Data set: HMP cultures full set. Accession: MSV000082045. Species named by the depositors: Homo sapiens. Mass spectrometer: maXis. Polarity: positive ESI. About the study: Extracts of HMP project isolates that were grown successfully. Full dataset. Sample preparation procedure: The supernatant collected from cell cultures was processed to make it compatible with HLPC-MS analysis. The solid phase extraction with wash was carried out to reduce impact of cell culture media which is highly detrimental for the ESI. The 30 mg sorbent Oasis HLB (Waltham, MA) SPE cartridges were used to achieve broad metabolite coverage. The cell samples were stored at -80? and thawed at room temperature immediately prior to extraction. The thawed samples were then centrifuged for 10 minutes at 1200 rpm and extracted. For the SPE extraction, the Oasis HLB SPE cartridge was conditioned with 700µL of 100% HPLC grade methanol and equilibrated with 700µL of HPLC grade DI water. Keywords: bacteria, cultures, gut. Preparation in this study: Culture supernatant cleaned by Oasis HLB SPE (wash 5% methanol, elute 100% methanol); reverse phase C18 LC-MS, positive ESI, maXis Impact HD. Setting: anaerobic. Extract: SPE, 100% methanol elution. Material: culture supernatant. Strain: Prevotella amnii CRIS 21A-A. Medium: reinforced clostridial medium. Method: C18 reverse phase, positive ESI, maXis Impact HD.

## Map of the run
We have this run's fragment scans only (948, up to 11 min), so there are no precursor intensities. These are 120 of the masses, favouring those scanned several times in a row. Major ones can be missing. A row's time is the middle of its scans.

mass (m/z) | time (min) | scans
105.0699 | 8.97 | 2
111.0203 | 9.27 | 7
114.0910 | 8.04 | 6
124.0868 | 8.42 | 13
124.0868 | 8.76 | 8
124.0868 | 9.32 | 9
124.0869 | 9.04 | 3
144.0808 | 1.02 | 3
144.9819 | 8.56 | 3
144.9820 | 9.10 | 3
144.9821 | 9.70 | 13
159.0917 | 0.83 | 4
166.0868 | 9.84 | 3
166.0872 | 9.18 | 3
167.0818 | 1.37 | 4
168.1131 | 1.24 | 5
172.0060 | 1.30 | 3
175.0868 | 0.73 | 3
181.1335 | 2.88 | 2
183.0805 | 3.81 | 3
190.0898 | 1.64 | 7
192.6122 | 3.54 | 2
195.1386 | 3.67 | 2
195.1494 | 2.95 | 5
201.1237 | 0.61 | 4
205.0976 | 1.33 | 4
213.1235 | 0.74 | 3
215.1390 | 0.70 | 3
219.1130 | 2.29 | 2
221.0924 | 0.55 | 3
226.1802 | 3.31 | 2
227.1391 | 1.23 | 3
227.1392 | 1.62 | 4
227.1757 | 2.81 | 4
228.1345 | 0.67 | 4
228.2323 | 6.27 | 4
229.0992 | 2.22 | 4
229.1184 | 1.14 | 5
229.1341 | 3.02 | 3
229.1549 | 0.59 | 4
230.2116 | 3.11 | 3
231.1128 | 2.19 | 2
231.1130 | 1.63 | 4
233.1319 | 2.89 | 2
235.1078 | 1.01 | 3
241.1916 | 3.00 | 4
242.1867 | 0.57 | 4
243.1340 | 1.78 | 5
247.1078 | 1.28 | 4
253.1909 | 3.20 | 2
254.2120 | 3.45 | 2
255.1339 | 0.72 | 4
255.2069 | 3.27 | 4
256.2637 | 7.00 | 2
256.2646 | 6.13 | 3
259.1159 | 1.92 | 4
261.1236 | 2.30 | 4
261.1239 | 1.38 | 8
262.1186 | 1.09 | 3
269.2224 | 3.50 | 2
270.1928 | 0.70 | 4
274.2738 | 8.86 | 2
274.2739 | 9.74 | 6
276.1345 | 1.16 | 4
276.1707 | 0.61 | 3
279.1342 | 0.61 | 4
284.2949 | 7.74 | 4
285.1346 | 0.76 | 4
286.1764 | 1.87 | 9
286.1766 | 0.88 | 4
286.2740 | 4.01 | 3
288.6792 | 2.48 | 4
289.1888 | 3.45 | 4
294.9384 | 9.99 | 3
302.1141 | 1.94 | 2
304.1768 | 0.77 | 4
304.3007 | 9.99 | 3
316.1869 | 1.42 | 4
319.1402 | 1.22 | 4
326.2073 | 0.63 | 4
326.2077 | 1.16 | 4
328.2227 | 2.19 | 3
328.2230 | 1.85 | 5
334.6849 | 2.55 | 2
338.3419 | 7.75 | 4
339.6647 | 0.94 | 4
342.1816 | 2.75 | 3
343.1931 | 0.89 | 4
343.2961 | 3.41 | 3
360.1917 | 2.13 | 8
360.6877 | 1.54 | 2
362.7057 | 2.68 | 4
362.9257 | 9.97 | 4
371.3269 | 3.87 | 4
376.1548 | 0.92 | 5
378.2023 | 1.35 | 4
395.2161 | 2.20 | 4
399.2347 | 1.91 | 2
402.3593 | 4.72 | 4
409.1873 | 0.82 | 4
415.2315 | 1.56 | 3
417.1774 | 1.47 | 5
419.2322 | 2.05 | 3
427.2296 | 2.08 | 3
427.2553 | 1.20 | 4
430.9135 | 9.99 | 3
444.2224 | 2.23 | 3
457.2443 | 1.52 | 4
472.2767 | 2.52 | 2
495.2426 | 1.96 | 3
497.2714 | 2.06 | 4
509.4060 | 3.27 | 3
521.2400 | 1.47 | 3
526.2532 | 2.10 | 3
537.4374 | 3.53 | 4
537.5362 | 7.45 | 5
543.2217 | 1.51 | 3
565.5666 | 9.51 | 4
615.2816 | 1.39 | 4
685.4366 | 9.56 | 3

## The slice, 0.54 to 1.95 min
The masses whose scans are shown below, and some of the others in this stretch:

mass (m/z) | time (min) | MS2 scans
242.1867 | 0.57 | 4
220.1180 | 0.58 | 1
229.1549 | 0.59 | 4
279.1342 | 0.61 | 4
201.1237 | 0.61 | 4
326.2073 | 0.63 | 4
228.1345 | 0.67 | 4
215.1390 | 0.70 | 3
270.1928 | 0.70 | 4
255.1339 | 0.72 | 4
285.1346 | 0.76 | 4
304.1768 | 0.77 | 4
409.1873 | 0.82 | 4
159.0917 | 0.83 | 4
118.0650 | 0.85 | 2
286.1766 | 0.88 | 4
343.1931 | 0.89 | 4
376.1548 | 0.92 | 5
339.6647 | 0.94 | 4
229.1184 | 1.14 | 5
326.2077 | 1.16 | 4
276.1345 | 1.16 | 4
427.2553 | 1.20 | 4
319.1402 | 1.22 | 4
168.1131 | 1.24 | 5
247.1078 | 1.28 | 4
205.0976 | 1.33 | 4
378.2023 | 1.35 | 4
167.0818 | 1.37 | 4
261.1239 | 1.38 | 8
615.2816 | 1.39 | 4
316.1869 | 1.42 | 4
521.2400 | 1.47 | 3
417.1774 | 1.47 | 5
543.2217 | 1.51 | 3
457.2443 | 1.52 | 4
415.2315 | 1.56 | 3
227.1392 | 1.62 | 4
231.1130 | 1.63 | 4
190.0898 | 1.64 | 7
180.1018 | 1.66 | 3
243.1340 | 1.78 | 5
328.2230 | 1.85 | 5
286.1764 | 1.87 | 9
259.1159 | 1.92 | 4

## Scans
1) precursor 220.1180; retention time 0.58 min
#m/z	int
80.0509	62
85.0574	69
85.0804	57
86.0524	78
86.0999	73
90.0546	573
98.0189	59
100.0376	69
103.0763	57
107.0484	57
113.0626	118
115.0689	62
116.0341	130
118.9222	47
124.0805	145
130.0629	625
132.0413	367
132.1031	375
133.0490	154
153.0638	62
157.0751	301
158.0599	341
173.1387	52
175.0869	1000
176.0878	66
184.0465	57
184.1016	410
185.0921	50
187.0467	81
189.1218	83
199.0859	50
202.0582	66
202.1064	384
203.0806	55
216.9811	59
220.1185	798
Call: Ion formula C9H18NO5+; adduct and structure open.

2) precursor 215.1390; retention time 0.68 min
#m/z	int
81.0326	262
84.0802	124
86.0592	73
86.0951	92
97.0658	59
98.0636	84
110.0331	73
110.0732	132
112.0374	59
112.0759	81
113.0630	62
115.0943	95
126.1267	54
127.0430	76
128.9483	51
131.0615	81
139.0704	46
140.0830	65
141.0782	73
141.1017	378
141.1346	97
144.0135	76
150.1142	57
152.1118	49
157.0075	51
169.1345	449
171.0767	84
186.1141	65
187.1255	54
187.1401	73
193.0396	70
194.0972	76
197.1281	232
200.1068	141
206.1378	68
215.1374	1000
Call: Ion formula C10H19N2O3+; adduct and structure open.
Peak formulas, by exact mass:
81.0326 C5H5O+ loss of C5H14N2O2
84.0802 C5H10N+ loss of C5H9NO3
86.0592 C4H8NO+ loss of C6H11NO2
97.0658 C6H9O+ loss of C4H10N2O2
112.0759 C6H10NO+ loss of C4H9NO2
126.1267 C8H16N+ loss of C2H3NO3
131.0615 C8H7N2+
141.1017 C7H13N2O+ loss of C3H6O2
150.1142 C9H14N2+•
169.1345 C9H17N2O+ loss of CH2O2
171.0767 C7H11N2O3+ loss of C3H8
197.1281 C10H17N2O2+ loss of H2O
215.1374 C10H19N2O3+ (precursor)

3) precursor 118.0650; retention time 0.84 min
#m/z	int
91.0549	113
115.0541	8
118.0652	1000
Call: Ion formula C8H8N+; adduct and structure open.
Peak formulas, by exact mass:
91.0549 C7H7+ loss of HCN
118.0652 C8H8N+ (precursor)

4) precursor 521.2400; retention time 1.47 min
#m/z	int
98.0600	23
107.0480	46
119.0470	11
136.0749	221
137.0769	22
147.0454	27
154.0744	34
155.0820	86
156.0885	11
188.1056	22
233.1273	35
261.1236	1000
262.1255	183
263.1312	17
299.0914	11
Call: Ion formula C28H33N4O6+; adduct and structure open. Class: Carboxylic acids and derivatives.
Peak formulas, by exact mass:
136.0749 C8H10NO+
155.0820 C7H11N2O2+
261.1236 C14H17N2O3+

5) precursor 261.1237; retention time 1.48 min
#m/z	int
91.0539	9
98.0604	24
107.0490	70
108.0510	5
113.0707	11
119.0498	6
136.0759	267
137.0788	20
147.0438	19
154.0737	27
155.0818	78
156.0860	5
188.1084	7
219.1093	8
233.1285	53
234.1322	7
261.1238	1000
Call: Formula C14H16N2O3, ion [M+H]+. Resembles cyclo(tyrosyl-prolyl) (O=C1C(Cc2ccc(O)cc2)N=C(O)C2CCCN12) but not peak for peak; possibly an isomer. Belongs to Organic acids and derivatives / Carboxylic acids and derivatives.
Peak formulas, by exact mass:
98.0604 C5H8NO+ loss of C9H9NO2
107.0490 C7H7O+ loss of C7H10N2O2
113.0707 C5H9N2O+ loss of C9H8O2
119.0498 C8H7O+ loss of C6H10N2O2
136.0759 C8H10NO+ loss of C6H7NO2
147.0438 C9H7O2+ loss of C5H10N2O
155.0818 C7H11N2O2+ loss of C7H6O
233.1285 C13H17N2O2+ loss of CO
261.1238 C14H17N2O3+ (precursor)

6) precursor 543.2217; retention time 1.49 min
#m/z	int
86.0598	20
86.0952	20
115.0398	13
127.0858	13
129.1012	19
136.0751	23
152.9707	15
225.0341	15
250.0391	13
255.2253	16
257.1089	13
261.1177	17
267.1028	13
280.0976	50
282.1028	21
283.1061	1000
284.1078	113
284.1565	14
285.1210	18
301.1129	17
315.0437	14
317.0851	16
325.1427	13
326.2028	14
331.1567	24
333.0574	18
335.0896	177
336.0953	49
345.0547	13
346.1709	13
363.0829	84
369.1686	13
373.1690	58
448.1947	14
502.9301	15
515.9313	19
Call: Ion formula C28H32N4NaO6+; adduct and structure open. Class: Carboxylic acids and derivatives.
Peak formulas, by exact mass:
280.0976 C17H14NO3+
363.0829 C19H16NaO6+ loss of C9H16N4

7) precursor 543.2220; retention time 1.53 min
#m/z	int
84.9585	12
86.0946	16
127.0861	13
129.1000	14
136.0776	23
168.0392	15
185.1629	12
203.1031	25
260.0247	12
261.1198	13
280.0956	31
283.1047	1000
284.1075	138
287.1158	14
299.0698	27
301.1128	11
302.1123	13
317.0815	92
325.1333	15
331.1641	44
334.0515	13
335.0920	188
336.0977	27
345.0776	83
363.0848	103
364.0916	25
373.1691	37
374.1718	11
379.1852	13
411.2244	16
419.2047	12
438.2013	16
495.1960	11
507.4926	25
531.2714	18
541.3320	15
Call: Ion formula C28H32N4NaO6+; adduct and structure open. Class: Carboxylic acids and derivatives.
Peak formulas, by exact mass:
317.0815 C20H13O4+
345.0776 C21H13O5+ loss of C7H19N4NaO

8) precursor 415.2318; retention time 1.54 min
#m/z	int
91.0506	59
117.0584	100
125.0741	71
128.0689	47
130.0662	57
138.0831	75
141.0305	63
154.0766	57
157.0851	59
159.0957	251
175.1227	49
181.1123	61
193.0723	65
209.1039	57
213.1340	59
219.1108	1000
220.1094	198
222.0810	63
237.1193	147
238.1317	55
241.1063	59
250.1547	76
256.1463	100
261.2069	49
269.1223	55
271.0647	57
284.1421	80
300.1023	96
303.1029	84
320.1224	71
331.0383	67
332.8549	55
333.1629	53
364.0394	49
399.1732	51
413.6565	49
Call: Ion formula C20H32N4NaO4+; adduct and structure open. This ion alone may not settle the call.
Peak formulas, by exact mass:
117.0584 C8H7N+•
128.0689 C4H11NNaO2+
130.0662 C9H8N+
157.0851 C8H13O3+
175.1227 C11H15N2+
213.1340 C9H17N4O2+
219.1108 C10H16N2NaO2+ loss of C10H16N2O2
237.1193 C10H18N2NaO3+ loss of C10H14N2O
238.1317 C13H17N3Na+ loss of C7H15NO4
241.1063 C11H14N4NaO+ loss of C9H18O3
256.1463 C17H20O2+•

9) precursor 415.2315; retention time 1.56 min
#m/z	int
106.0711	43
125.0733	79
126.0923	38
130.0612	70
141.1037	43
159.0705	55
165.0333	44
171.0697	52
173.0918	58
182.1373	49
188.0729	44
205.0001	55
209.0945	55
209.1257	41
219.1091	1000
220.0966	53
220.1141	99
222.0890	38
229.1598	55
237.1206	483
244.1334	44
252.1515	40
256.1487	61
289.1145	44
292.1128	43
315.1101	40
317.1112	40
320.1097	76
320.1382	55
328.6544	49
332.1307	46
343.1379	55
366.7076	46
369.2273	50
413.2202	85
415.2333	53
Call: Ion formula C20H32N4NaO4+; adduct and structure open. This ion alone may not settle the call.
Peak formulas, by exact mass:
130.0612 C4H8N3O2+
173.0918 C7H13N2O3+
220.0966 C12H14NO3+ loss of C8H18N3NaO
229.1598 C16H21O+ loss of C4H11N4NaO3
237.1206 C10H18N2NaO3+ loss of C10H14N2O
244.1334 C15H18NO2+ loss of C5H14N3NaO2
289.1145 C13H18N2NaO4+ loss of C7H14N2
343.1379 C15H20N4NaO4+ loss of C5H12
369.2273 C19H30N4NaO2+ loss of CH2O2
415.2333 C20H32N4NaO4+ (precursor)

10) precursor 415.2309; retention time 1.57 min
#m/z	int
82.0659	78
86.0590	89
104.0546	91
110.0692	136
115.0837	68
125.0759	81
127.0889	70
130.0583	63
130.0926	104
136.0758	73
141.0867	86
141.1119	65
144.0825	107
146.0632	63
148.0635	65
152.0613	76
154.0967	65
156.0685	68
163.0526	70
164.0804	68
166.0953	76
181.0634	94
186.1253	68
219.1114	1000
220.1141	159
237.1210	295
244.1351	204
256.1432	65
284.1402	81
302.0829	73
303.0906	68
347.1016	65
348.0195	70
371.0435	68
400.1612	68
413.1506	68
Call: Ion formula C20H32N4NaO4+; adduct and structure open. This ion alone may not settle the call.
Peak formulas, by exact mass:
82.0659 C5H8N+
86.0590 C4H8NO+
110.0692 C3H9N3Na+
136.0758 C8H10NO+
141.1119 C4H14N4Na+
154.0967 C7H12N3O+
166.0953 C6H13N3NaO+
186.1253 C11H17NNa+
237.1210 C10H18N2NaO3+ loss of C10H14N2O

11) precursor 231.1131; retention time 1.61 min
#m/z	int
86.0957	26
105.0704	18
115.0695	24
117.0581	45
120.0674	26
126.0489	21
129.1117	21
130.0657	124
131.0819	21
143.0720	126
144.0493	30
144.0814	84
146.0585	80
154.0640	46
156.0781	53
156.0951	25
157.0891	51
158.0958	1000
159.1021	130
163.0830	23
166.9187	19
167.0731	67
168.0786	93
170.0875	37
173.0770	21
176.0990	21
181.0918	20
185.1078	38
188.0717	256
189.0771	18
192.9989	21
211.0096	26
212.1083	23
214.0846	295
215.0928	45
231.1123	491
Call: Level 3: C13H14N2O2 | [M+H]+ | Tetrahydroharman-3-carboxylic acid or isomer | CC1NC(C(=O)O)Cc2c1[nH]c1ccccc21.
Peak formulas, by exact mass:
130.0657 C9H8N+ loss of C4H7NO2
143.0720 C10H9N+•
144.0814 C10H10N+ loss of C3H5NO2
154.0640 C11H8N+ loss of C2H7NO2
158.0958 C11H12N+ loss of C2H3NO2
188.0717 C11H10NO2+ loss of C2H5N
214.0846 C13H12NO2+ loss of NH3
231.1123 C13H15N2O2+ (precursor)

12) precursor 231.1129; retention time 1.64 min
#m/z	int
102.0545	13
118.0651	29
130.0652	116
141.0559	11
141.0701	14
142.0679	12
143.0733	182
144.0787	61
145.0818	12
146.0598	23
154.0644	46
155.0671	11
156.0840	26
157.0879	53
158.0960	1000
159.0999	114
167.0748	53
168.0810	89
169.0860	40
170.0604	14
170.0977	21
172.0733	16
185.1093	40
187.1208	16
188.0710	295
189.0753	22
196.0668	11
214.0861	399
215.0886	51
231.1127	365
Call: Putatively Tetrahydroharman-3-carboxylic acid (C13H14N2O2, [M+H]+): CC1NC(C(=O)O)Cc2c1[nH]c1ccccc21. (Alkaloids and derivatives / Harmala alkaloids).
Peak formulas, by exact mass:
102.0545 C4H8NO2+ loss of C9H7N
118.0651 C8H8N+ loss of C5H7NO2
130.0652 C9H8N+ indolylmethyl (quinolinium)
141.0701 C11H9+ loss of C2H6N2O2
143.0733 C10H9N+•
146.0598 C9H8NO+ loss of C4H7NO
154.0644 C11H8N+ loss of C2H7NO2
158.0960 C11H12N+ loss of C2H3NO2
168.0810 C12H10N+ loss of CH5NO2
170.0604 C11H8NO+ loss of C2H7NO
188.0710 C11H10NO2+ loss of C2H5N
214.0861 C13H12NO2+ loss of NH3
231.1127 C13H15N2O2+ (precursor)

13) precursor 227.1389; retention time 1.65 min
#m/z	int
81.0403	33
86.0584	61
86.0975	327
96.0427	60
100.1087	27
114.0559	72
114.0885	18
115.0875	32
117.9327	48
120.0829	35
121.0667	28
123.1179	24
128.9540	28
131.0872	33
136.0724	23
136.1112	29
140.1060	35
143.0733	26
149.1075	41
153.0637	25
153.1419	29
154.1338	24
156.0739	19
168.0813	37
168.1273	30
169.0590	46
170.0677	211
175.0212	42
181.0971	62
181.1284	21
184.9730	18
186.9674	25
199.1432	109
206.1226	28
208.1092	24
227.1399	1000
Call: C11H19N2O3+; most likely C11H18N2O3 as [M+H]+. No structure assigned.
Peak formulas, by exact mass:
86.0975 C5H12N+ loss of C6H7NO3
114.0559 C5H8NO2+ loss of C6H11NO
115.0875 C5H11N2O+ loss of C6H8O2
123.1179 C9H15+ loss of C2H4N2O3
136.1112 C9H14N+ loss of C2H5NO3
140.1060 C8H14NO+ loss of C3H5NO2
149.1075 C9H13N2+ loss of C2H6O3
170.0677 C7H10N2O3+•
181.0971 C9H13N2O2+ loss of C2H6O
199.1432 C10H19N2O2+ loss of CO
227.1399 C11H19N2O3+ (precursor)
Possible structures for C11H18N2O3 [M+H]+ (probability):
CCC(C)C1NC(=O)C2C(O)CCN2C1=O 0.07
CC(C)CC1NC(=O)C2C(O)CCN2C1=O 0.07
CCC(C)C1NC(=O)C2CC(O)CN2C1=O 0.07
cyclo(L-Leu-L-4-Hyp), CC(C)CC1NC(=O)C2CC(O)CN2C1=O 0.05
none of these 0.74

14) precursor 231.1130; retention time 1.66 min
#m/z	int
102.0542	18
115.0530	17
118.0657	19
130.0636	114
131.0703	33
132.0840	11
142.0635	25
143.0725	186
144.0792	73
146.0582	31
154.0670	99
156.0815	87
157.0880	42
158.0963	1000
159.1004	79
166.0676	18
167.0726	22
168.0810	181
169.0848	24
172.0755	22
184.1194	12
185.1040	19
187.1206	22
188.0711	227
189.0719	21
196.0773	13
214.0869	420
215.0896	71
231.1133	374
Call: Tetrahydroharman-3-carboxylic acid, C13H14N2O2, [M+H]+, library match (level 2). SMILES CC1NC(C(=O)O)Cc2c1[nH]c1ccccc21.
Peak formulas, by exact mass:
102.0542 C4H8NO2+ loss of C9H7N
115.0530 C9H7+ loss of C4H8N2O2
118.0657 C8H8N+ loss of C5H7NO2
143.0725 C10H9N+•
156.0815 C11H10N+ loss of C2H5NO2
158.0963 C11H12N+ loss of C2H3NO2
168.0810 C12H10N+ loss of CH5NO2
172.0755 C11H10NO+ loss of C2H5NO
188.0711 C11H10NO2+ loss of C2H5N
214.0869 C13H12NO2+ loss of NH3
231.1133 C13H15N2O2+ (precursor)

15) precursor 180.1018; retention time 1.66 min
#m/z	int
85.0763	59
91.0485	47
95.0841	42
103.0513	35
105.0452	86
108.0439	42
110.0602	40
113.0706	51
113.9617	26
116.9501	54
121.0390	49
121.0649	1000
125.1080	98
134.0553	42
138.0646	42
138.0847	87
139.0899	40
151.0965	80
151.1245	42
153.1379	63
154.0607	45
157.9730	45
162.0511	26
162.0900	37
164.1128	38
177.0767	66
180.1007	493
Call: Ion formula C10H14NO2+; adduct and structure open.
Peak formulas, by exact mass:
108.0439 C6H6NO+ loss of C4H8O
110.0602 C6H8NO+ loss of C4H6O
121.0649 C8H9O+ loss of C2H5NO
180.1007 C10H14NO2+ (precursor)

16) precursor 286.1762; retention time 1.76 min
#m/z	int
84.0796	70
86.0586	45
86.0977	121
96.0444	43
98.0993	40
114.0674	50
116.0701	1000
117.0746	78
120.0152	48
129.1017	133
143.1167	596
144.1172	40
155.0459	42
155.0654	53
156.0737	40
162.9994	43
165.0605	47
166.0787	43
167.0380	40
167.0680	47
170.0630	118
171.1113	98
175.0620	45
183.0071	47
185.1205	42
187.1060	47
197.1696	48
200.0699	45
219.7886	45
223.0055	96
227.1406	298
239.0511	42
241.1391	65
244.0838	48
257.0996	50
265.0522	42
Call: C13H24N3O4+; most likely C13H23N3O4 as [M+H]+. No structure assigned. Class: Carboxylic acids and derivatives.
Peak formulas, by exact mass:
84.0796 C5H10N+
96.0444 C5H6NO+ loss of C8H18N2O3
116.0701 C5H10NO2+ loss of C8H14N2O2
129.1017 C6H13N2O+ loss of C7H11NO3
143.1167 C7H15N2O+ loss of C6H9NO3
155.0459 C6H7N2O3+ loss of C7H17NO
227.1406 C11H19N2O3+ loss of C2H5NO
Possible structures for C13H23N3O4 [M+H]+ (probability):
Gly-Leu-Pro, CC(C)CC(NC(=O)CN)C(=O)N1CCCC1C(=O)O 0.14
Gly-Ile-Pro, CCC(C)C(NC(=O)CN)C(=O)N1CCCC1C(=O)O 0.12
Ala-Val-Pro, CC(N)C(=O)NC(C(=O)N1CCCC1C(=O)O)C(C)C 0.10
Val-Ala-Pro, CC(NC(=O)C(N)C(C)C)C(=O)N1CCCC1C(=O)O 0.08
CC(C)CC(N)C(=O)NCC(=O)N1CCCC1C(=O)O 0.07
none of these 0.49

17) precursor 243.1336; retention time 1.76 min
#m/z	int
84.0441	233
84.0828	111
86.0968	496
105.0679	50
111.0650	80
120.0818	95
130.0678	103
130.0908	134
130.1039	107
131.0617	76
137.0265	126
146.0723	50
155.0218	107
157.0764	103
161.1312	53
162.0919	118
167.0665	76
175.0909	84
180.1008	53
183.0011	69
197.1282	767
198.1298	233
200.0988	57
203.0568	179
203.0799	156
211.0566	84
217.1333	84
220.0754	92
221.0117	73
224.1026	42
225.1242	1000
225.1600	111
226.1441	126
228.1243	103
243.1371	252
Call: C11H19N2O4+; most likely C11H18N2O4 as [M+H]+. No structure assigned. Class: Carboxylic acids and derivatives.
Peak formulas, by exact mass:
84.0441 C4H6NO+ loss of C7H13NO3
86.0968 C5H12N+ loss of C6H7NO4
120.0818 C8H10N+ loss of C3H9NO4
155.0218 C6H5NO4+•
157.0764 C10H9N2+
162.0919 C10H12NO+
180.1008 C10H14NO2+ loss of CH5NO2
197.1282 C10H17N2O2+ loss of CH2O2
225.1242 C11H17N2O3+ loss of H2O
Possible structures for C11H18N2O4 [M+H]+ (probability):
Pyroglutamylleucine, CC(C)CC(NC(=O)C1CCC(=O)N1)C(=O)O 0.20
PyroglutamylIsoleucine, CCC(C)C(NC(=O)C1CCC(=O)N1)C(=O)O 0.04
none of these 0.76

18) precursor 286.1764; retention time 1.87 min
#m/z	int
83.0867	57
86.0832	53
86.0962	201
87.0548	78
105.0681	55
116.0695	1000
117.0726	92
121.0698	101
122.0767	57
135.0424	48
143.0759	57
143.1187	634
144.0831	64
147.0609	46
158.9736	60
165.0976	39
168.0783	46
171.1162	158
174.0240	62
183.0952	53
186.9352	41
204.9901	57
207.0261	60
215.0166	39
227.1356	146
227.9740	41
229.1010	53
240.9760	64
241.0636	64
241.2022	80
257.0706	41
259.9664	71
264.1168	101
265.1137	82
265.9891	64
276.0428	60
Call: C13H24N3O4+; most likely C13H23N3O4 as [M+H]+. No structure assigned. Class: Carboxylic acids and derivatives.
Peak formulas, by exact mass:
83.0867 C6H11+
86.0962 C5H12N+
87.0548 C3H7N2O+ loss of C10H17NO3
116.0695 C5H10NO2+ loss of C8H14N2O2
143.1187 C7H15N2O+ loss of C6H9NO3
Possible structures for C13H23N3O4 [M+H]+ (probability):
Gly-Ile-Pro, CCC(C)C(NC(=O)CN)C(=O)N1CCCC1C(=O)O 0.14
Gly-Leu-Pro, CC(C)CC(NC(=O)CN)C(=O)N1CCCC1C(=O)O 0.14
Ala-Val-Pro, CC(N)C(=O)NC(C(=O)N1CCCC1C(=O)O)C(C)C 0.10
Ile-Gly-Pro, CCC(C)C(N)C(=O)NCC(=O)N1CCCC1C(=O)O 0.07
CC(C)CC(N)C(=O)NCC(=O)N1CCCC1C(=O)O 0.07
none of these 0.48

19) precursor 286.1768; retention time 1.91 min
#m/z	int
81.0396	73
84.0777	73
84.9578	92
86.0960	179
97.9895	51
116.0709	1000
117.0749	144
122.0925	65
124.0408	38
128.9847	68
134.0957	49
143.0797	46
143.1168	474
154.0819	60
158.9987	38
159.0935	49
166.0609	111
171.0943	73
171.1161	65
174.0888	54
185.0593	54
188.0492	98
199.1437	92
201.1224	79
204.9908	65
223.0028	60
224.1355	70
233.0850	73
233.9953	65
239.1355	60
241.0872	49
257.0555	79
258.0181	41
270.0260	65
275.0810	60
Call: C13H24N3O4+; most likely C13H23N3O4 as [M+H]+. No structure assigned. Class: Carboxylic acids and derivatives.
Peak formulas, by exact mass:
86.0960 C5H12N+
116.0709 C5H10NO2+ loss of C8H14N2O2
122.0925 C3H12N3O2+ loss of C10H12O2
134.0957 C9H12N+ loss of C4H12N2O4
143.1168 C7H15N2O+ loss of C6H9NO3
154.0819 C3H12N3O4+ loss of C10H12
199.1437 C10H19N2O2+ loss of C3H5NO2
201.1224 C9H17N2O3+ loss of C4H7NO
Possible structures for C13H23N3O4 [M+H]+ (probability):
Gly-Leu-Pro, CC(C)CC(NC(=O)CN)C(=O)N1CCCC1C(=O)O 0.14
Gly-Ile-Pro, CCC(C)C(NC(=O)CN)C(=O)N1CCCC1C(=O)O 0.13
Ala-Val-Pro, CC(N)C(=O)NC(C(=O)N1CCCC1C(=O)O)C(C)C 0.10
Ile-Gly-Pro, CCC(C)C(N)C(=O)NCC(=O)N1CCCC1C(=O)O 0.08
CC(C)CC(N)C(=O)NCC(=O)N1CCCC1C(=O)O 0.07
none of these 0.48

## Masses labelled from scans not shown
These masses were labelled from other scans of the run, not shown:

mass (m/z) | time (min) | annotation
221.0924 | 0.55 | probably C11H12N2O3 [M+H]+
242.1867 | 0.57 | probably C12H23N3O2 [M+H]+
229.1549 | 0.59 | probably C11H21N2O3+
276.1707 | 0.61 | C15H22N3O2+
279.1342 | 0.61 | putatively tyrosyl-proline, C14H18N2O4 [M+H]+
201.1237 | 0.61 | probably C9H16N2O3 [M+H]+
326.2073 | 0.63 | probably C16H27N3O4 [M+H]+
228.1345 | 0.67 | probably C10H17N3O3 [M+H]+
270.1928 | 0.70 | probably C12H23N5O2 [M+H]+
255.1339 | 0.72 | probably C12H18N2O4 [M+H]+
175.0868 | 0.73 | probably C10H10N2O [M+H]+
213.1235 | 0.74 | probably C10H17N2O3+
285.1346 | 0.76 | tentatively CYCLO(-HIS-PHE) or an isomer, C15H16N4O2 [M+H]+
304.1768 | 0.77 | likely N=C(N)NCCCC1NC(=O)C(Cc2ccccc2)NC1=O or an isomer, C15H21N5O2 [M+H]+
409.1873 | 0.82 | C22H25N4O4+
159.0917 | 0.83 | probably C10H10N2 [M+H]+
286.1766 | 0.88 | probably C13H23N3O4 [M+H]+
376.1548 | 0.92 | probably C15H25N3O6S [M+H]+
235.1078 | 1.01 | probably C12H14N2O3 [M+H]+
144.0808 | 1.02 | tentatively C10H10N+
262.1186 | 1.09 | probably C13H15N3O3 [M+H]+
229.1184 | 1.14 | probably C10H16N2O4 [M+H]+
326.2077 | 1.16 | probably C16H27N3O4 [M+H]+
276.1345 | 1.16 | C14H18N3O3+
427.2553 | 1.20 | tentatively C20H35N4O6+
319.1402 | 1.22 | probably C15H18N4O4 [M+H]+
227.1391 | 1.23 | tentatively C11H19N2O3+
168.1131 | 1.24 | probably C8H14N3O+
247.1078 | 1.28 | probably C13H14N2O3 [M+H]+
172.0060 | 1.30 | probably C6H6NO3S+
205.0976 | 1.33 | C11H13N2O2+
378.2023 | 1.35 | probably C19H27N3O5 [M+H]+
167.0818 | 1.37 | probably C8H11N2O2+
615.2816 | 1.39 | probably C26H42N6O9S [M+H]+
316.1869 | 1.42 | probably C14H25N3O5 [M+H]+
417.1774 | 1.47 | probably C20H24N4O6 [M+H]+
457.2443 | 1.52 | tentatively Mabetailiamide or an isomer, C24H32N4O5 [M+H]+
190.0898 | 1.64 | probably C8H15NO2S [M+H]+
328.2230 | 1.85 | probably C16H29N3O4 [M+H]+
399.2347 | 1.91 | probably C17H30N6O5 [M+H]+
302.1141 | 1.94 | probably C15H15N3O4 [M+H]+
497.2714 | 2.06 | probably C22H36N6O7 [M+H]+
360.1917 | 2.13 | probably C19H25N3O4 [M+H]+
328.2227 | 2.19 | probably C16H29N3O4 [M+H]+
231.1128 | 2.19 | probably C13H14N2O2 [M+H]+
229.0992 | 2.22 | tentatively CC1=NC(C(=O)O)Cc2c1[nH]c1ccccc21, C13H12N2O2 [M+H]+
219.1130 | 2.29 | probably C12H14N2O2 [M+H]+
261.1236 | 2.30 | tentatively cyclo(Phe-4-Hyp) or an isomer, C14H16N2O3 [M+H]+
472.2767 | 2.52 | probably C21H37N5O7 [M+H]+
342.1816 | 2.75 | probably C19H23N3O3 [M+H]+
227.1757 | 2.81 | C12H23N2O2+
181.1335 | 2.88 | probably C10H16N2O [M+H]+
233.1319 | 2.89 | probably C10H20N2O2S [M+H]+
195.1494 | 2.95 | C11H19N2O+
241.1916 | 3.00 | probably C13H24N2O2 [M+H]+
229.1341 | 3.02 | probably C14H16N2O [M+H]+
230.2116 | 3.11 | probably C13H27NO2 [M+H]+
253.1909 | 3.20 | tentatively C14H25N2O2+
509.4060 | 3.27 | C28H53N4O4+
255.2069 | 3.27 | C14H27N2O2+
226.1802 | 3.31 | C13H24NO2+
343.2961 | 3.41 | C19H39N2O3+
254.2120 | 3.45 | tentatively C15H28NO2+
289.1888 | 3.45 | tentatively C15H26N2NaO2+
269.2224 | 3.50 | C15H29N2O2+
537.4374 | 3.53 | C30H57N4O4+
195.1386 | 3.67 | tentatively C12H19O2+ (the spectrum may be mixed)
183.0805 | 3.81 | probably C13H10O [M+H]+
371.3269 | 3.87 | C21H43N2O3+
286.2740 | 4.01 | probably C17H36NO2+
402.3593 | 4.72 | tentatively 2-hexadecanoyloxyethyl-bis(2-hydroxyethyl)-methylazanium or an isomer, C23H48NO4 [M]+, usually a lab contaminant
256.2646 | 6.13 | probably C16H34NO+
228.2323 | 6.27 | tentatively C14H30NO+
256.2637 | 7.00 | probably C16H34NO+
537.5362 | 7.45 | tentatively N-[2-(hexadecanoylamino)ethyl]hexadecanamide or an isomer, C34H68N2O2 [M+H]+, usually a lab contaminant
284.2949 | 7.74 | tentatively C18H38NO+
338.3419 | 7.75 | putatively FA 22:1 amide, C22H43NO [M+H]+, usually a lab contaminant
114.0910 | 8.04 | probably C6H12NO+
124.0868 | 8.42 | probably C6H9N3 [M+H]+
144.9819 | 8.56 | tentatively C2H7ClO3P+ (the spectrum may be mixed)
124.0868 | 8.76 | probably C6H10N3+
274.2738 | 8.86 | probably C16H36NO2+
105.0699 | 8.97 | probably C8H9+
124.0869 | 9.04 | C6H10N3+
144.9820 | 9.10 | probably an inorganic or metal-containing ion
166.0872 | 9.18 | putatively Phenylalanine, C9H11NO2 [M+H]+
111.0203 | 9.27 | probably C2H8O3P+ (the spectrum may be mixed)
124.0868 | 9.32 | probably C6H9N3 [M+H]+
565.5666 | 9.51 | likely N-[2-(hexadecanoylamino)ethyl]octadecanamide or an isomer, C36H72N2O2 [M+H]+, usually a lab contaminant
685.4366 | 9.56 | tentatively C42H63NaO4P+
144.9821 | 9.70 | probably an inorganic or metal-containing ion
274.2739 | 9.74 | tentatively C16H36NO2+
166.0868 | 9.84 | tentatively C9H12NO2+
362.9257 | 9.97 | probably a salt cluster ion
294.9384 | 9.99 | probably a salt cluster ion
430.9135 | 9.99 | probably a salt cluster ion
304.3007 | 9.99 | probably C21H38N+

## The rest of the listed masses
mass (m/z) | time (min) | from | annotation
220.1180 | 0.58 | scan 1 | probably C9H18NO5+
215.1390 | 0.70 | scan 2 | C10H19N2O3+
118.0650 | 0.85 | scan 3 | C8H8N+
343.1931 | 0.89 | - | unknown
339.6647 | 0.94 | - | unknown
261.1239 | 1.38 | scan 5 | tentatively cyclo(tyrosyl-prolyl) or an isomer, C14H16N2O3 [M+H]+
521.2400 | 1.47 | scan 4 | C28H33N4O6+
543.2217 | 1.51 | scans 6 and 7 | C28H32N4NaO6+
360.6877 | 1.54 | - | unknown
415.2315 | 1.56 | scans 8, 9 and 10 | probably C20H32N4NaO4+
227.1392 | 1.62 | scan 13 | probably C11H18N2O3 [M+H]+
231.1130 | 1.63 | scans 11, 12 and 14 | putatively Tetrahydroharman-3-carboxylic acid, C13H14N2O2 [M+H]+
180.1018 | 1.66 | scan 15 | C10H14NO2+
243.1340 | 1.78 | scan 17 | probably C11H18N2O4 [M+H]+
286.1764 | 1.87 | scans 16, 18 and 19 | probably C13H23N3O4 [M+H]+
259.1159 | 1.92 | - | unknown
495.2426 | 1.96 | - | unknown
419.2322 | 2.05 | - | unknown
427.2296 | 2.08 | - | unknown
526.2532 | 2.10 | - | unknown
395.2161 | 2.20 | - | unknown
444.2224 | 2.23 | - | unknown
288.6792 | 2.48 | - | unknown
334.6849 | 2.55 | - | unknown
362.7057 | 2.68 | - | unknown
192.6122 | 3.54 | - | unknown